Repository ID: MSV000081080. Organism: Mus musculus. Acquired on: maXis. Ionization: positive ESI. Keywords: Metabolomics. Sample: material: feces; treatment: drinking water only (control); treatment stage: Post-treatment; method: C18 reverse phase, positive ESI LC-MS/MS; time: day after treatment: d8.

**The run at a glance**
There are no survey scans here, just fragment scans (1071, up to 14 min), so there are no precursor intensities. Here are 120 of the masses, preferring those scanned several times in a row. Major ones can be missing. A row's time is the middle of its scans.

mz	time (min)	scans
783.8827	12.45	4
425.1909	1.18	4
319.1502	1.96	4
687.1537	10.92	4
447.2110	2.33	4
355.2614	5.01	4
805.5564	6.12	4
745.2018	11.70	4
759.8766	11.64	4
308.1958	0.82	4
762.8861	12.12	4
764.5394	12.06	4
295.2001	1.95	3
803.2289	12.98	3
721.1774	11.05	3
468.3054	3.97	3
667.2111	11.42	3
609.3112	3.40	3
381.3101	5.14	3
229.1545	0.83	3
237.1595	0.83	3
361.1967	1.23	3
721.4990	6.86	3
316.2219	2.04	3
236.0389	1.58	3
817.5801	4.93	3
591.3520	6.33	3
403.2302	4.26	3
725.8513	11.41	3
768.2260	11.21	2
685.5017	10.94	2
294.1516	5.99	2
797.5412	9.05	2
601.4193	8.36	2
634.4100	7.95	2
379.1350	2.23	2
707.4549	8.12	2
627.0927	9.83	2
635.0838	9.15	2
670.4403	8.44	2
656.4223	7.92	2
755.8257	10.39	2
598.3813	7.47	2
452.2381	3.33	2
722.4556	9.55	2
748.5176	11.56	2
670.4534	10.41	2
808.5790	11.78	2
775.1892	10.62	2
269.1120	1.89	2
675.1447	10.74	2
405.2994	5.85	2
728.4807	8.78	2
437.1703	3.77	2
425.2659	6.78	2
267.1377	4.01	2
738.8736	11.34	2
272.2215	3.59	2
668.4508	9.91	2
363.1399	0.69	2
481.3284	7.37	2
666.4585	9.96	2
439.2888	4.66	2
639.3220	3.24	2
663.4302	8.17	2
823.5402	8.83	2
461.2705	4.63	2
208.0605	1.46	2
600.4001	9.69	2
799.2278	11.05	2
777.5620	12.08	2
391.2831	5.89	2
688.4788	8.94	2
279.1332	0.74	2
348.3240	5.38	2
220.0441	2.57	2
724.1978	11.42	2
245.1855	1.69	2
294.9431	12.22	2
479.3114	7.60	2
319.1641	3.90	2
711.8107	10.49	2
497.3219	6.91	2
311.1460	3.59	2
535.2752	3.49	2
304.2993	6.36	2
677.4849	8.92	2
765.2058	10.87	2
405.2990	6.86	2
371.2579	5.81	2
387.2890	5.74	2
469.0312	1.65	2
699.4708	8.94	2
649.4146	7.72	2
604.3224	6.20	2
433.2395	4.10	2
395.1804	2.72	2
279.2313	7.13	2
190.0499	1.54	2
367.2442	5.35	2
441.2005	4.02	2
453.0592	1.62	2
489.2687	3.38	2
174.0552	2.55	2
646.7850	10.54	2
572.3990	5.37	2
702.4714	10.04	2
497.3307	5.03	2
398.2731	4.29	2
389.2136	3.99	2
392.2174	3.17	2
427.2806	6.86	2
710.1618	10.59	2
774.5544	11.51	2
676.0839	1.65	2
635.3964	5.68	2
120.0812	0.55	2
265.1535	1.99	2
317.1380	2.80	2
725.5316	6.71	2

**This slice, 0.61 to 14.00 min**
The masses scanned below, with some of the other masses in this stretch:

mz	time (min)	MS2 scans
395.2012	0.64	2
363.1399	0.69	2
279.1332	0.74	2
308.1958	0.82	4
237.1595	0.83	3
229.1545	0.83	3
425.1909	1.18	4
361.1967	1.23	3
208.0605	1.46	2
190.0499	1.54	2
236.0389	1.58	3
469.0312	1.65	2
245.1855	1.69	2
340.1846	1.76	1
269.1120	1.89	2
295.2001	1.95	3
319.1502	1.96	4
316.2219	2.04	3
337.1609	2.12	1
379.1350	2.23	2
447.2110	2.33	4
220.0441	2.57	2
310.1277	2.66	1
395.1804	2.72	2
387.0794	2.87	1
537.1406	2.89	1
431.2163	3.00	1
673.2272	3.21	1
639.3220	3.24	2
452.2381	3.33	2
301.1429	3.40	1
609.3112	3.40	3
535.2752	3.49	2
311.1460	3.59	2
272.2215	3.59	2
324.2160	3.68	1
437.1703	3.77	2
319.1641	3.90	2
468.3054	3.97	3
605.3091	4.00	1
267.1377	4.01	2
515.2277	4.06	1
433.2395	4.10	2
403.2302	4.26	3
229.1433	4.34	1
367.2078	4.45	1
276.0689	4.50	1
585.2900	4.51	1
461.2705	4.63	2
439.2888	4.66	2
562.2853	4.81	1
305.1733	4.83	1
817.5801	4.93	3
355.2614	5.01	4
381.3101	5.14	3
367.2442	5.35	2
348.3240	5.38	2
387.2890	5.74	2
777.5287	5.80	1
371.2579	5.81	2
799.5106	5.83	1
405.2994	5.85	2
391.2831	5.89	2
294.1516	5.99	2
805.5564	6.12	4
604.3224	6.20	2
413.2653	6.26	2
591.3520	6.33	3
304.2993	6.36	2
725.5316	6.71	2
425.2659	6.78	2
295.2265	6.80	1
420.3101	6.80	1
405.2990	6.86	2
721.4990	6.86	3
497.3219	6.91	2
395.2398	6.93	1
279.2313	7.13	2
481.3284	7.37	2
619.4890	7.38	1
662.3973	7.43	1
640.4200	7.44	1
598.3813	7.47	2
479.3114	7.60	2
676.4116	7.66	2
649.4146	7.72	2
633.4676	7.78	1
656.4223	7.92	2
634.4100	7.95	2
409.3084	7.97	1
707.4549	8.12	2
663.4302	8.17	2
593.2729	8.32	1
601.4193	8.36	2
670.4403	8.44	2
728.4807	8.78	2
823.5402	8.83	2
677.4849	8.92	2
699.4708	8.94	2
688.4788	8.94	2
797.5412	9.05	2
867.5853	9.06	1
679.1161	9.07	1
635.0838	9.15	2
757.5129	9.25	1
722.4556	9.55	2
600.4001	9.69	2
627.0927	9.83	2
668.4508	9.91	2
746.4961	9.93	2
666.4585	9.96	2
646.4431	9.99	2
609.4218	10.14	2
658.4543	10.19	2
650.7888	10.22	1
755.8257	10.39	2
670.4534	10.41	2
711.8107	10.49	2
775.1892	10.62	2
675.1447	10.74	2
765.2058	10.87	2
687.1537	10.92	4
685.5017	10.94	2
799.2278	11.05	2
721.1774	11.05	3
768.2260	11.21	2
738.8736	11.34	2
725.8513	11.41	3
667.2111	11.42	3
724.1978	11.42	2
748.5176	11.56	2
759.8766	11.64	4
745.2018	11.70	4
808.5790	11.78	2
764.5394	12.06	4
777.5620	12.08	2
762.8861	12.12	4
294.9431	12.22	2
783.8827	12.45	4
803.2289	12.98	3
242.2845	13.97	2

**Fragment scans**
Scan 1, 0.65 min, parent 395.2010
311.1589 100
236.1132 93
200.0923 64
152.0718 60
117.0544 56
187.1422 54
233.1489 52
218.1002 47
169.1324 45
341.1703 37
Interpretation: Mass differences fit 3 H2O to 341.1703, C6H10O5 to 233.1489. Fragments with one fitting formula: 152.0718 C8H10NO2+, 117.0544 C5H9O3+. Candidate ion formulas, none certain: C16H31N2O9+ 0.10. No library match.

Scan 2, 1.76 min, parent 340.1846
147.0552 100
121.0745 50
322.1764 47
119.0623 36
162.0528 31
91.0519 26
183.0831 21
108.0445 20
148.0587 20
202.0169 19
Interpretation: Candidate ion formulas, none certain: C16H26N3O5+ 0.14. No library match.

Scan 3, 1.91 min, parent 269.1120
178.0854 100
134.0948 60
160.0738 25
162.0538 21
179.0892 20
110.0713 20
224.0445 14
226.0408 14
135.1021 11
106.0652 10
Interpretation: Fragments with one fitting formula: 135.1021 C6H15O3+, 106.0652 C7H8N+. Candidate ion formulas, none certain: C12H17N2O5+ 0.17. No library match.

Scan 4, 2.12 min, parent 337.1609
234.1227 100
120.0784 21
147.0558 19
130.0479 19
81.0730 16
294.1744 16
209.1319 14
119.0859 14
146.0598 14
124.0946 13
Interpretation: Fragments with one fitting formula: 119.0859 C9H11+. Formula: undetermined. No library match.

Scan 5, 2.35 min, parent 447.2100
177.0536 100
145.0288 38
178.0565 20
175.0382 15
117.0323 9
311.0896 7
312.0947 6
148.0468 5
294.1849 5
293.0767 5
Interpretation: Formula: undetermined. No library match.

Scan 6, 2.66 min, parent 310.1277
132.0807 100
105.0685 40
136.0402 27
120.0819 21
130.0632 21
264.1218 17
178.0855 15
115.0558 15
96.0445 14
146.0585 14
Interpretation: Tentative composition C15H20NO6+. (p = 0.82).
Peaks: 96.0445: C5H6NO+ | 105.0685: C8H9+ | 120.0819: C8H10N+ | 132.0807: C9H10N+ | 136.0402: C7H6NO2+ | 178.0855: C10H12NO2+ | 264.1218: C14H18NO4+ (CH2O2 lost)

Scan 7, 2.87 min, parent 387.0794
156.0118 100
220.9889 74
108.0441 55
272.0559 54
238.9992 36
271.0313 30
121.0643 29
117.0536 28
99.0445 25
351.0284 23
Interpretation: Tentative composition C14H19N4O5S2+. A better scan would help confirm this. (p = 0.79).
Peaks: 99.0445: C5H7O2+ | 108.0441: C6H6NO+ | 117.0536: C5H9O3+ | 121.0643: C8H9O+ | 156.0118: C6H6NO2S+ | 271.0313: C9H11N4O2S2+
Chance of each structure for C14H15N3O5S2 [M+NH4]+: sulfadiasulfone, CC(=O)NS(=O)(=O)c1cc(N)ccc1S(=O)(=O)c1ccc(N)cc1 (26%) | none of these (74%)

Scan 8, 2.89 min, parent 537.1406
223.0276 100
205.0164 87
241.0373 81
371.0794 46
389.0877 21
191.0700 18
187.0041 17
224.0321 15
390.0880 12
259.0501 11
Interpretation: Formula: undetermined. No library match.

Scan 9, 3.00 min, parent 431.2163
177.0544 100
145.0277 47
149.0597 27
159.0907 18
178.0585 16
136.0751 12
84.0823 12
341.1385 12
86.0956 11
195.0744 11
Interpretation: Tentative composition C23H31N2O6+. A better scan would help confirm this. (p = 0.76).
Peaks: 86.0956: C5H12N+ | 136.0751: C8H10NO+ | 145.0277: C9H5O2+ | 149.0597: C9H9O2+ | 159.0907: C10H11N2+ | 177.0544: C10H9O3+ | 341.1385: C20H21O5+ (C3H10N2O lost)

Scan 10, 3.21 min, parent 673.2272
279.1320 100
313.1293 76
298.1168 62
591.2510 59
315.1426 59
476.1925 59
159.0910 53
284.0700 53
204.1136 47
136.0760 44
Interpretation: Formula: undetermined. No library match.

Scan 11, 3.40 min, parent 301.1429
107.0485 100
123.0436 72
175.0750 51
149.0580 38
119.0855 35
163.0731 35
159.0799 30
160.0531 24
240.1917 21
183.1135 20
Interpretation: Fragments with one fitting formula: 119.0855 C9H11+. Formula: undetermined. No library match.

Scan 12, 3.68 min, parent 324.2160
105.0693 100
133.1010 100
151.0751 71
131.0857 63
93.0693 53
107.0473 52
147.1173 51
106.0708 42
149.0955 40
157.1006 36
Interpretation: Tentative composition C18H30NO4+. (p = 0.88).
Peaks: 93.0693: C7H9+ | 105.0693: C8H9+ | 131.0857: C10H11+ | 133.1010: C10H13+ | 147.1173: C11H15+ | 149.0955: C10H13O+ | 151.0751: C9H11O2+ | 157.1006: C12H13+
Chance of each structure for C18H29NO4 [M+H]+: JA-L-Ile, CCC=CCC1C(=O)CCC1CC(=O)NC(C(=O)O)C(C)CC (21%) | CCC=CCC1C(=O)CCC1CC(=O)NC(CC(C)C)C(=O)O (5%) | none of these (74%)

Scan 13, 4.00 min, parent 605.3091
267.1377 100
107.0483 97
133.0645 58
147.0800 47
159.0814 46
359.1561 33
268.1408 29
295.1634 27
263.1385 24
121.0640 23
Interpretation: Formula: undetermined. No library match.

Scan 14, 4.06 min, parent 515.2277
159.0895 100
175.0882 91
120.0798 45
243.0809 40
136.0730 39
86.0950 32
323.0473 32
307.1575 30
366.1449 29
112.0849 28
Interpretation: [M+H]+ of C29H30N4O5; probably NC(Cc1ccccc1)C(=O)NC(Cc1c[nH]c2ccccc12)C(=O)NC(Cc1ccc(O)cc1)C(=O)O or a near isomer. (p = 0.72). Likely class: Polypeptides. A better scan would help confirm this.
Peaks: 120.0798: C8H10N+ | 243.0809: C18H11O+ | 366.1449: C20H20N3O4+

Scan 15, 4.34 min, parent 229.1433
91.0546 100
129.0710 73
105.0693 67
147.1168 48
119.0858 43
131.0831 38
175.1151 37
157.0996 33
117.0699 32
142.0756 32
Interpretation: Ion C12H21O4+, likely [M+H]+ of C12H20O4; structure open. (p = 0.82).
Peaks: 91.0546: C7H7+ | 105.0693: C8H9+ | 117.0699: C9H9+ | 119.0858: C9H11+ | 129.0710: C10H9+ | 147.1168: C11H15+

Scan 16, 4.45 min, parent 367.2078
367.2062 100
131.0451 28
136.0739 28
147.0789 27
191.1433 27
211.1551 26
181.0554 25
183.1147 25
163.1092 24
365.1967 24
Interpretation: Tentative composition C18H32NaO6+. A better scan would help confirm this.

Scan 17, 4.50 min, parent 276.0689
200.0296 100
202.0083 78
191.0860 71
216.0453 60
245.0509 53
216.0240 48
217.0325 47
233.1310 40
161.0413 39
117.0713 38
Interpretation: Tentative composition C14H14NO3S+.

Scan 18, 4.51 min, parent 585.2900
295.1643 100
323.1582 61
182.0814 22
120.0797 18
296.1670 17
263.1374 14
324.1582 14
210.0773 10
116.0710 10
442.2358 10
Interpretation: Ion C30H41N4O8+, likely [M+H]+ of C30H40N4O8; structure open. (p = 0.71).
Peaks: 116.0710: C5H10NO2+ | 120.0797: C8H10N+ | 182.0814: C9H12NO3+ | 210.0773: C10H12NO4+ | 263.1374: C14H19N2O3+ | 295.1643: C15H23N2O4+ | 324.1582: C20H22NO3+

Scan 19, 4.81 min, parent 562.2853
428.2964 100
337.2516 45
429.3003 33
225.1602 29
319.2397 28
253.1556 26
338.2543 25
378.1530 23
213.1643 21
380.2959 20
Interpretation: Formula: undetermined. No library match.

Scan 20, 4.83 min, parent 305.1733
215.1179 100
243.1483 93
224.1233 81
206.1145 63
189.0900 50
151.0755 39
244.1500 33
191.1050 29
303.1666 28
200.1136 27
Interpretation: Ion formula C18H25O4+; adduct and structure open. A better scan would help confirm this. Much of the strong signal is not assigned to this ion.

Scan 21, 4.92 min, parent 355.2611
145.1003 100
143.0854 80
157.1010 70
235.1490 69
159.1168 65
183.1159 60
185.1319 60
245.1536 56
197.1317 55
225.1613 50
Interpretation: Ion formula C24H35O2+; adduct and structure open. Possibly formed in the source. (p = 0.92).
Peaks: 143.0854: C11H11+ | 145.1003: C11H13+ | 157.1010: C12H13+ | 159.1168: C12H15+ | 183.1159: C14H15+ | 185.1319: C14H17+ | 197.1317: C15H17+ | 245.1536: C16H21O2+

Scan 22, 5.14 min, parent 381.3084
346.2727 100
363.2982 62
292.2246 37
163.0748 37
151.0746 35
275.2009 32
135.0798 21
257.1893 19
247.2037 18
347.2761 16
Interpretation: Tentative composition C22H41N2O3+. A better scan would help confirm this. (p = 0.66).
Peaks: 135.0798: C9H11O+ | 151.0746: C9H11O2+ | 163.0748: C10H11O2+ | 247.2037: C17H27O+ | 292.2246: C18H30NO2+ (C4H11NO lost) | 346.2727: C22H36NO2+ (H2O + NH3 lost) | 363.2982: C22H39N2O2+ (H2O lost)

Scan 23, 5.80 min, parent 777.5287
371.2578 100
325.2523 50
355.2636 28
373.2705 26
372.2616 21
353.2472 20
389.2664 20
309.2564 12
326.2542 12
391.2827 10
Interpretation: Ion formula C48H73O8+; adduct and structure open. (p = 0.98). Likely class: Steroids and steroid derivatives.
Peaks: 309.2564: C23H33+ | 325.2523: C23H33O+ | 353.2472: C24H33O2+ | 355.2636: C24H35O2+ | 371.2578: C24H35O3+ | 373.2705: C24H37O3+ | 389.2664: C24H37O4+ | 391.2827: C24H39O4+

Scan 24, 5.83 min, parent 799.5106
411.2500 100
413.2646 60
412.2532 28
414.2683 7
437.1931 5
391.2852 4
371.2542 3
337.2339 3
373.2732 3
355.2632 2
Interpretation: Ion formula C48H72NaO8+; adduct and structure open. (p = 1.00). Likely class: Steroids and steroid derivatives.
Peaks: 391.2852: C24H39O4+ | 413.2646: C24H38NaO4+

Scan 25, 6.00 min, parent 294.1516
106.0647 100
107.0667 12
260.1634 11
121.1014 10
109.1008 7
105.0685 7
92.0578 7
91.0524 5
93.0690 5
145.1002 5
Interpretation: Ion C16H24NO2S+, likely [M+H]+ of C16H23NO2S; structure open. A better scan would help confirm this. (p = 0.85).
Peaks: 93.0690: C7H9+ | 106.0647: C7H8N+ | 109.1008: C8H13+ | 121.1014: C9H13+ | 145.1002: C11H13+ | 260.1634: C16H22NO2+ (H2S lost)

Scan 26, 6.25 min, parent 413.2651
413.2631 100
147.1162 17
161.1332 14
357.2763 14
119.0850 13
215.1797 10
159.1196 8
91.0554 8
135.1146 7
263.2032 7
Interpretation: Tentative composition C24H38NaO4+. (p = 0.87). Likely class: Steroids and steroid derivatives.
Peaks: 91.0554: C7H7+ | 119.0850: C9H11+ | 147.1162: C11H15+ | 161.1332: C12H17+ | 215.1797: C16H23+ | 413.2631: precursor
Chance of each structure for C24H38O4 [M+Na]+: 12-Ketolithocholic acid, CC(CCC(=O)O)C1CCC2C3CCC4CC(O)CCC4(C)C3CC(=O)C12C (27%) | none of these (73%)

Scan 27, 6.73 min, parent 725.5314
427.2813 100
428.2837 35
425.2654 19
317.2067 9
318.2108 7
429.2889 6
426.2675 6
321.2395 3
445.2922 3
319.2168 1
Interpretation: Candidate ion formulas, none certain: C40H73N2O9+ 0.09. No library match.

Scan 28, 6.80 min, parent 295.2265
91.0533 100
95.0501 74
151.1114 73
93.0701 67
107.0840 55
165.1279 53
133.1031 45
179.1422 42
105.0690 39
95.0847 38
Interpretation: Ion formula C18H31O3+; adduct and structure open. (p = 1.00).
Peaks: 91.0533: C7H7+ | 93.0701: C7H9+ | 95.0501: C6H7O+ | 95.0847: C7H11+ | 105.0690: C8H9+ | 151.1114: C10H15O+ | 165.1279: C11H17O+ | 179.1422: C12H19O+

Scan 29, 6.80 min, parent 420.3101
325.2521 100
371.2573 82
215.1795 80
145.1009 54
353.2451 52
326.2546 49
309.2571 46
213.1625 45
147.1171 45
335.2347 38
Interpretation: Tentative composition C25H42NO4+. (p = 0.66). Likely class: Steroids and steroid derivatives.
Peaks: 145.1009: C11H13+ | 147.1171: C11H15+ | 213.1625: C16H21+ | 215.1795: C16H23+ | 309.2571: C23H33+ | 325.2521: C23H33O+ | 335.2347: C24H31O+ | 353.2451: C24H33O2+ | 371.2573: C24H35O3+

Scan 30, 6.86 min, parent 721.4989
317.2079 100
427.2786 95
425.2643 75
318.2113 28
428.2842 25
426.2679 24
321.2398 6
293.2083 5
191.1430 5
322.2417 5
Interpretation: Candidate ion formulas, none certain: C40H69N2O9+ 0.17. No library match.

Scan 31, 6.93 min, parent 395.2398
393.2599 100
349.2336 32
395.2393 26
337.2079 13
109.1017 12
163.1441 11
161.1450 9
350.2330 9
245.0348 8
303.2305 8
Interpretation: Mass differences fit CH2O2 to 349.2336. Fragments with one fitting formula: 109.1017 C8H13+. Formula: undetermined. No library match.

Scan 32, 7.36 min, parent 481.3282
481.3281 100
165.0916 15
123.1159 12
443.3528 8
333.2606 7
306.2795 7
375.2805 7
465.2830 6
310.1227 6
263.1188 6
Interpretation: Formula: undetermined. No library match.

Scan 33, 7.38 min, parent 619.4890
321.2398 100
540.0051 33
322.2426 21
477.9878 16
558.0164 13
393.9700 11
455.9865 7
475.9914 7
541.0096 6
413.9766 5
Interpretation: Ion formula C36H68NaO6+; adduct and structure open. (p = 0.90)

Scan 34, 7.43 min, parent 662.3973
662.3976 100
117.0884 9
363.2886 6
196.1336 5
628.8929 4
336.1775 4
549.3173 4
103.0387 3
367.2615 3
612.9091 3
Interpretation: [M+Na]+ of C33H57N3O9; probably Enniatin B, CC(C)C1OC(=O)C(C(C)C)N(C)C(=O)C(C(C)C)OC(=O)C(C(C)C)N(C)C(=O)C(C(C)C)OC(=O)C(C(C)C)N(C)C1=O or a near isomer. (p = 0.89). Likely class: Peptidomimetics.
Peaks: 103.0387: C4H7O3+ | 196.1336: C11H18NO2+ | 662.3976: precursor
Chance of each structure for C33H57N3O9 [M+Na]+: Enniatin B, CC(C)C1OC(=O)C(C(C)C)N(C)C(=O)C(C(C)C)OC(=O)C(C(C)C)N(C)C(=O)C(C(C)C)OC(=O)C(C(C)C)N(C)C1=O (38%) | CC(C)C1NC(=O)C(C(C)C)OC(=O)C(C(C)C)N(C)C(=O)C(C(C)C)OC(=O)C(C)(C(C)C)N(C)C(=O)C(C(C)C)OC1=O (5%) | CCC(C)C1OC(=O)C(C(C)C)N(C)C(=O)C(C(C)C)OC(=O)C(C(C)C)N(C)C(=O)C(C(C)C)OC(=O)C(C(C)C)NC1=O (5%) | CCC1C(=O)OC(C(C)C)C(=O)N(C)C(C(C)C)C(=O)OC(C(C)C)C(=O)N(C)C(CC(C)C)C(=O)OC(C(C)C)C(=O)N1C (in silico) (4%) | CCC(C)C1C(=O)OC(C(C)C)C(=O)N(C)C(CC)C(=O)OC(C(C)C)C(=O)N(C)C(C(C)C)C(=O)OC(C(C)C)C(=O)N1C (in silico) (3%) | none of these (45%)

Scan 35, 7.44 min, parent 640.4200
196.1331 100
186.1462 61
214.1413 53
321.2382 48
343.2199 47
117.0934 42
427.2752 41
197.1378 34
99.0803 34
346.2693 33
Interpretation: Elutes with scan 34, and the two masses fit one molecule, C33H57N3O9, as [M+Na]+ there and [M+H]+ here. Tentatively Enniatin B, CC(C)C1OC(=O)C(C(C)C)N(C)C(=O)C(C(C)C)OC(=O)C(C(C)C)N(C)C(=O)C(C(C)C)OC(=O)C(C(C)C)N(C)C1=O (C33H57N3O9, [M+H]+). (p = 0.58). Likely class: Peptidomimetics.
Peaks: 99.0803: C6H11O+ | 196.1331: C11H18NO2+ | 321.2382: C15H33N2O5+ | 343.2199: C17H31N2O5+ | 346.2693: C17H36N3O4+
Chance of each structure for C33H57N3O9 [M+H]+: Enniatin B, CC(C)C1OC(=O)C(C(C)C)N(C)C(=O)C(C(C)C)OC(=O)C(C(C)C)N(C)C(=O)C(C(C)C)OC(=O)C(C(C)C)N(C)C1=O (58%) | Verticilide B1, CCCCCC1OC(=O)C(C)N(C)C(=O)C(CCCCC)OC(=O)C(C)N(C)C(=O)C(CCCCC)OC(=O)C(C)N(C)C1=O (11%) | none of these (31%)

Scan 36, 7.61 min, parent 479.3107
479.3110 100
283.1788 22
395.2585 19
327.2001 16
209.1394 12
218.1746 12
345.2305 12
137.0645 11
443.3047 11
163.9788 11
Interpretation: Tentative composition C29H44NaO4+. A better scan would help confirm this.

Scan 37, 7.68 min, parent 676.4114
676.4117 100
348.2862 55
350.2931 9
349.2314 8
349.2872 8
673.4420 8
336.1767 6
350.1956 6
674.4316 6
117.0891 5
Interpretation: Formula: undetermined. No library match.

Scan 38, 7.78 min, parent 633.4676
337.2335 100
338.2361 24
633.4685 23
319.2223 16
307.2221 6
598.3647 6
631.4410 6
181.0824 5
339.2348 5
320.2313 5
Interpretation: Tentative composition C36H66NaO7+. A better scan would help confirm this. (p = 0.68).
Peaks: 181.0824: C8H14NaO3+ | 307.2221: C17H32NaO3+ | 319.2223: C18H32NaO3+ | 337.2335: C18H34NaO4+ | 339.2348: C16H35O7+ | 633.4685: precursor

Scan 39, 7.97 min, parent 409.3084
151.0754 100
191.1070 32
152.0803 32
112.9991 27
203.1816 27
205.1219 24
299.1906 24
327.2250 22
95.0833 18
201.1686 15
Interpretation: Candidate ion formulas, none certain: C20H45N2O4S+ 0.20. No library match.

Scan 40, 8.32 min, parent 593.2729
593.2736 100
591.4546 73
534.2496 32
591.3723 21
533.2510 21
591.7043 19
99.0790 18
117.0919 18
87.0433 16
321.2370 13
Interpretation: Mass differences fit C2H4O2 to 533.2510. Fragments with one fitting formula: 117.0919 C6H13O2+, 87.0433 C4H7O2+. Formula: undetermined. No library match.

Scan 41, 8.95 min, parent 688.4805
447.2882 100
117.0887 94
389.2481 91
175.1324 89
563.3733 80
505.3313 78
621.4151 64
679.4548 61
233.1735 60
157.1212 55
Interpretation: Formula: undetermined. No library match.

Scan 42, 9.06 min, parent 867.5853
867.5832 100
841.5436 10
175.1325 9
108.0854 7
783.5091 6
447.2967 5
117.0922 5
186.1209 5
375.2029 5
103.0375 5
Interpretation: Fragments with one fitting formula: 117.0922 C6H13O2+. Formula: undetermined. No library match.

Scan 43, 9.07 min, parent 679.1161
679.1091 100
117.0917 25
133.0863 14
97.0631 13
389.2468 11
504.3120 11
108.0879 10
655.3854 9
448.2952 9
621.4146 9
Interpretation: Fragments with one fitting formula: 117.0917 C6H13O2+. Formula: undetermined. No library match.

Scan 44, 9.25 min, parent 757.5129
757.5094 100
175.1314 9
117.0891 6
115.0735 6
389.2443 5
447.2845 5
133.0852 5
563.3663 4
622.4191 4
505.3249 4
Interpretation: Formula: undetermined. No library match.

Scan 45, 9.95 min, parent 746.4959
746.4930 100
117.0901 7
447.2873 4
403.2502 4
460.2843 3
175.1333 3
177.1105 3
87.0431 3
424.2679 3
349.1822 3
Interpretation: Fragments with one fitting formula: 87.0431 C4H7O2+. Candidate ion formulas, none certain: C39H73NO10P+ 0.31. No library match.

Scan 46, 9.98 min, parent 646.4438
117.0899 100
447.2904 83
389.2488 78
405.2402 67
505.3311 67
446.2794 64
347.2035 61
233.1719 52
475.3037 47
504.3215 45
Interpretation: Formula: undetermined. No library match.

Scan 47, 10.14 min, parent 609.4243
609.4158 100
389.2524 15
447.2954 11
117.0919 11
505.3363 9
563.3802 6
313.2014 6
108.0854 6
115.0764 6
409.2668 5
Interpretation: Mass differences fit C2H6O to 563.3802. Fragments with one fitting formula: 117.0919 C6H13O2+, 115.0764 C6H11O2+. Formula: undetermined. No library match.

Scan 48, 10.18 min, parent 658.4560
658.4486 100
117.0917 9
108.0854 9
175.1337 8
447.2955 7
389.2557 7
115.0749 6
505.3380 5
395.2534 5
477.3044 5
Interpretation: Fragments with one fitting formula: 117.0917 C6H13O2+. Formula: undetermined. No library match.

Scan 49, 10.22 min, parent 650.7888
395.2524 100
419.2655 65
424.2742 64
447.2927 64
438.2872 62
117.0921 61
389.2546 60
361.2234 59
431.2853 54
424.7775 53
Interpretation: Fragments with one fitting formula: 117.0921 C6H13O2+. Formula: undetermined. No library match.

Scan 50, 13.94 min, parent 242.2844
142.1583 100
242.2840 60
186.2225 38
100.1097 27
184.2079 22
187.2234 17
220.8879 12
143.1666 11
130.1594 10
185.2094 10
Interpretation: Ion formula C16H36N+; adduct and structure open. (p = 0.98). Likely class: Organonitrogen compounds. A better scan would help confirm this.
Peaks: 130.1594: C8H20N+ | 142.1583: C9H20N+ | 186.2225: C12H28N+ (C4H8 lost) | 242.2840: precursor

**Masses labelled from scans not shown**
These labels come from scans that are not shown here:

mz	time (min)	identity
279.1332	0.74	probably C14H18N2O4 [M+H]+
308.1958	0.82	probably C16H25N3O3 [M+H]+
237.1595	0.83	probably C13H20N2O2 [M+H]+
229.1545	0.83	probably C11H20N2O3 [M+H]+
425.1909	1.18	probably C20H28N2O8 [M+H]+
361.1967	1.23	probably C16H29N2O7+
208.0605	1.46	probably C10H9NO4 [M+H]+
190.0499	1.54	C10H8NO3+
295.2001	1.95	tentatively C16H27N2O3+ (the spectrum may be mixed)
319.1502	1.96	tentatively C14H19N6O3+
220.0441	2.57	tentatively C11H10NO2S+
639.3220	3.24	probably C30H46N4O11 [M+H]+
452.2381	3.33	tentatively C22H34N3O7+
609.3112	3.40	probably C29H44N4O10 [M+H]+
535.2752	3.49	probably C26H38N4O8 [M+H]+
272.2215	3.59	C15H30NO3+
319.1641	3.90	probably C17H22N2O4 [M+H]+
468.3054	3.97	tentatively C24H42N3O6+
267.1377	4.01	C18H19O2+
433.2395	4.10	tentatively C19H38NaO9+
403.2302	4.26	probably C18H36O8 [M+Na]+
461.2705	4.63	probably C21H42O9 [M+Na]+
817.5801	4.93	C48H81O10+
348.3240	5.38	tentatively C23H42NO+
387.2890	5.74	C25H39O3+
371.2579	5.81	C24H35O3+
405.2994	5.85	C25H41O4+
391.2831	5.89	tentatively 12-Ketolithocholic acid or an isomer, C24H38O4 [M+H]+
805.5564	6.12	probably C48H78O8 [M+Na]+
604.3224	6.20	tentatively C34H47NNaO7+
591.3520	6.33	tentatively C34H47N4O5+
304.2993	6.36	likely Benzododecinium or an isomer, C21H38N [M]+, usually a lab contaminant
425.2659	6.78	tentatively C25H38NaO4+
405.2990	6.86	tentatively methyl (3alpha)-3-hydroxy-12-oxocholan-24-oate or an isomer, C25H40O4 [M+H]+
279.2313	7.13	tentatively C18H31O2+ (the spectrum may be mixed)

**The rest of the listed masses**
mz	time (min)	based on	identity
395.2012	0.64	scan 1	no label
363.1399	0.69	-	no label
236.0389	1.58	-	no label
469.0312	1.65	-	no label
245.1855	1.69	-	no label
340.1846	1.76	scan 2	no label
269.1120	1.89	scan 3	no label
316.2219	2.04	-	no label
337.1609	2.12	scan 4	no label
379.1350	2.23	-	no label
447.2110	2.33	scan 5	no label
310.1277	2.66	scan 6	tentatively C15H20NO6+
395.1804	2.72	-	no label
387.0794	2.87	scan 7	tentatively C14H19N4O5S2+
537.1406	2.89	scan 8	no label
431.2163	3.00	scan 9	tentatively C23H31N2O6+
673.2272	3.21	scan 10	no label
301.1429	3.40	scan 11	no label
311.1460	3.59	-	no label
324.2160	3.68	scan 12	tentatively C18H30NO4+
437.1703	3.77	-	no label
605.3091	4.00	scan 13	no label
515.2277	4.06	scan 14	likely NC(Cc1ccccc1)C(=O)NC(Cc1c[nH]c2ccccc12)C(=O)NC(Cc1ccc(O)cc1)C(=O)O or an isomer, C29H30N4O5 [M+H]+
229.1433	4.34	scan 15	probably C12H20O4 [M+H]+
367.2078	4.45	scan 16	tentatively C18H32NaO6+
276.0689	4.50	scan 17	tentatively C14H14NO3S+
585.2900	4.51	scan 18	probably C30H40N4O8 [M+H]+
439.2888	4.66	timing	probably [M+H]+ of the molecule that gives 461.2705 (C21H42O9)
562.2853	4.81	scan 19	no label
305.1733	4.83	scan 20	probably C18H25O4+ (the spectrum may be mixed)
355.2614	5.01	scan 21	C24H35O2+
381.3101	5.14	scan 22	tentatively C22H41N2O3+
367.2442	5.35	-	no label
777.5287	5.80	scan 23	C48H73O8+
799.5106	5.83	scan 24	C48H72NaO8+
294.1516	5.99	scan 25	probably C16H23NO2S [M+H]+
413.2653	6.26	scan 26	tentatively C24H38NaO4+
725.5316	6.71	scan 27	no label
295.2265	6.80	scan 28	C18H31O3+
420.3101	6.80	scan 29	tentatively C25H42NO4+
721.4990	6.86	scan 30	no label
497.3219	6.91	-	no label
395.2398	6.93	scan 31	no label
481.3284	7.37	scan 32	no label
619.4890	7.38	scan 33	C36H68NaO6+
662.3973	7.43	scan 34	likely Enniatin B or an isomer, C33H57N3O9 [M+Na]+
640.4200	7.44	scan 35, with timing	probably [M+H]+ of the molecule that gives 662.3973 (likely Enniatin B or an isomer)
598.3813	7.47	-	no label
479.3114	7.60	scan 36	tentatively C29H44NaO4+
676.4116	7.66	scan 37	no label
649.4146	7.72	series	probably an ethoxylated polymer, in a series 44.026 Da apart in neutral mass
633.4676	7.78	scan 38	tentatively C36H66NaO7+
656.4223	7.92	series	probably an ethoxylated polymer, in a series 44.026 Da apart in neutral mass
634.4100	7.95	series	probably an ethoxylated polymer, in a series 44.026 Da apart in neutral mass
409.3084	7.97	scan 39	no label
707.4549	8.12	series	probably an ethoxylated polymer, in a series 44.026 Da apart in neutral mass
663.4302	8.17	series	probably an ethoxylated polymer, in a series 44.026 Da apart in neutral mass
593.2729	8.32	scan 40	no label
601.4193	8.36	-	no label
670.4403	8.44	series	probably an ethoxylated polymer, in a series 44.026 Da apart in neutral mass
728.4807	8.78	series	probably an ethoxylated polymer, in a series 44.026 Da apart in neutral mass
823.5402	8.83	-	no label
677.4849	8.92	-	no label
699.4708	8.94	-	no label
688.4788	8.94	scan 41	no label
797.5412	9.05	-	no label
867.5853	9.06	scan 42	no label
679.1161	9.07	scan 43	no label
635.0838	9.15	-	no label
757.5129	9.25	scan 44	no label
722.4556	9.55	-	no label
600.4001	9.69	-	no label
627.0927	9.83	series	probably an ethoxylated polymer, in a series 44.026 Da apart in neutral mass
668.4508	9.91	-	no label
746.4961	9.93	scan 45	no label
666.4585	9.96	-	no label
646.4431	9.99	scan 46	no label
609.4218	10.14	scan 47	no label
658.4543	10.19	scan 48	no label
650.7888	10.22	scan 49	no label
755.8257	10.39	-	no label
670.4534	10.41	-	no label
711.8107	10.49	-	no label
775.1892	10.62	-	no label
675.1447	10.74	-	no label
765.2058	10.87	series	probably an ethoxylated polymer, in a series 44.026 Da apart in neutral mass
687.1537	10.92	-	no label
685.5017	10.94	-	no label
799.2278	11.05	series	probably an ethoxylated polymer, in a series 44.026 Da apart in neutral mass
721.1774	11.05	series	probably an ethoxylated polymer, in a series 44.026 Da apart in neutral mass
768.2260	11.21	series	probably an ethoxylated polymer, in a series 44.026 Da apart in neutral mass
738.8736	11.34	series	probably an ethoxylated polymer, in a series 44.026 Da apart in neutral mass
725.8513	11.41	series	probably an ethoxylated polymer, in a series 44.026 Da apart in neutral mass
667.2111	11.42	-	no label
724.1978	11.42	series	probably an ethoxylated polymer, in a series 44.026 Da apart in neutral mass
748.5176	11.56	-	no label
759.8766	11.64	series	probably an ethoxylated polymer, in a series 44.026 Da apart in neutral mass
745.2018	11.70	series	probably an ethoxylated polymer, in a series 44.026 Da apart in neutral mass
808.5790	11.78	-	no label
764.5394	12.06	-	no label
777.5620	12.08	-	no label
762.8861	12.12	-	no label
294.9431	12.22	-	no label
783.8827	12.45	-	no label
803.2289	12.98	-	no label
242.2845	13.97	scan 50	probably C16H36N+

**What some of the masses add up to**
- At 4.63 min, 2 masses probably come from one molecule, C21H42O9: 461.2705 [M+Na]+ and 439.2888 [M+H]+.
- At 7.43 min, 2 masses probably come from one molecule, likely Enniatin B or an isomer (C33H57N3O9): 662.3973 [M+Na]+ and 640.4200 [M+H]+.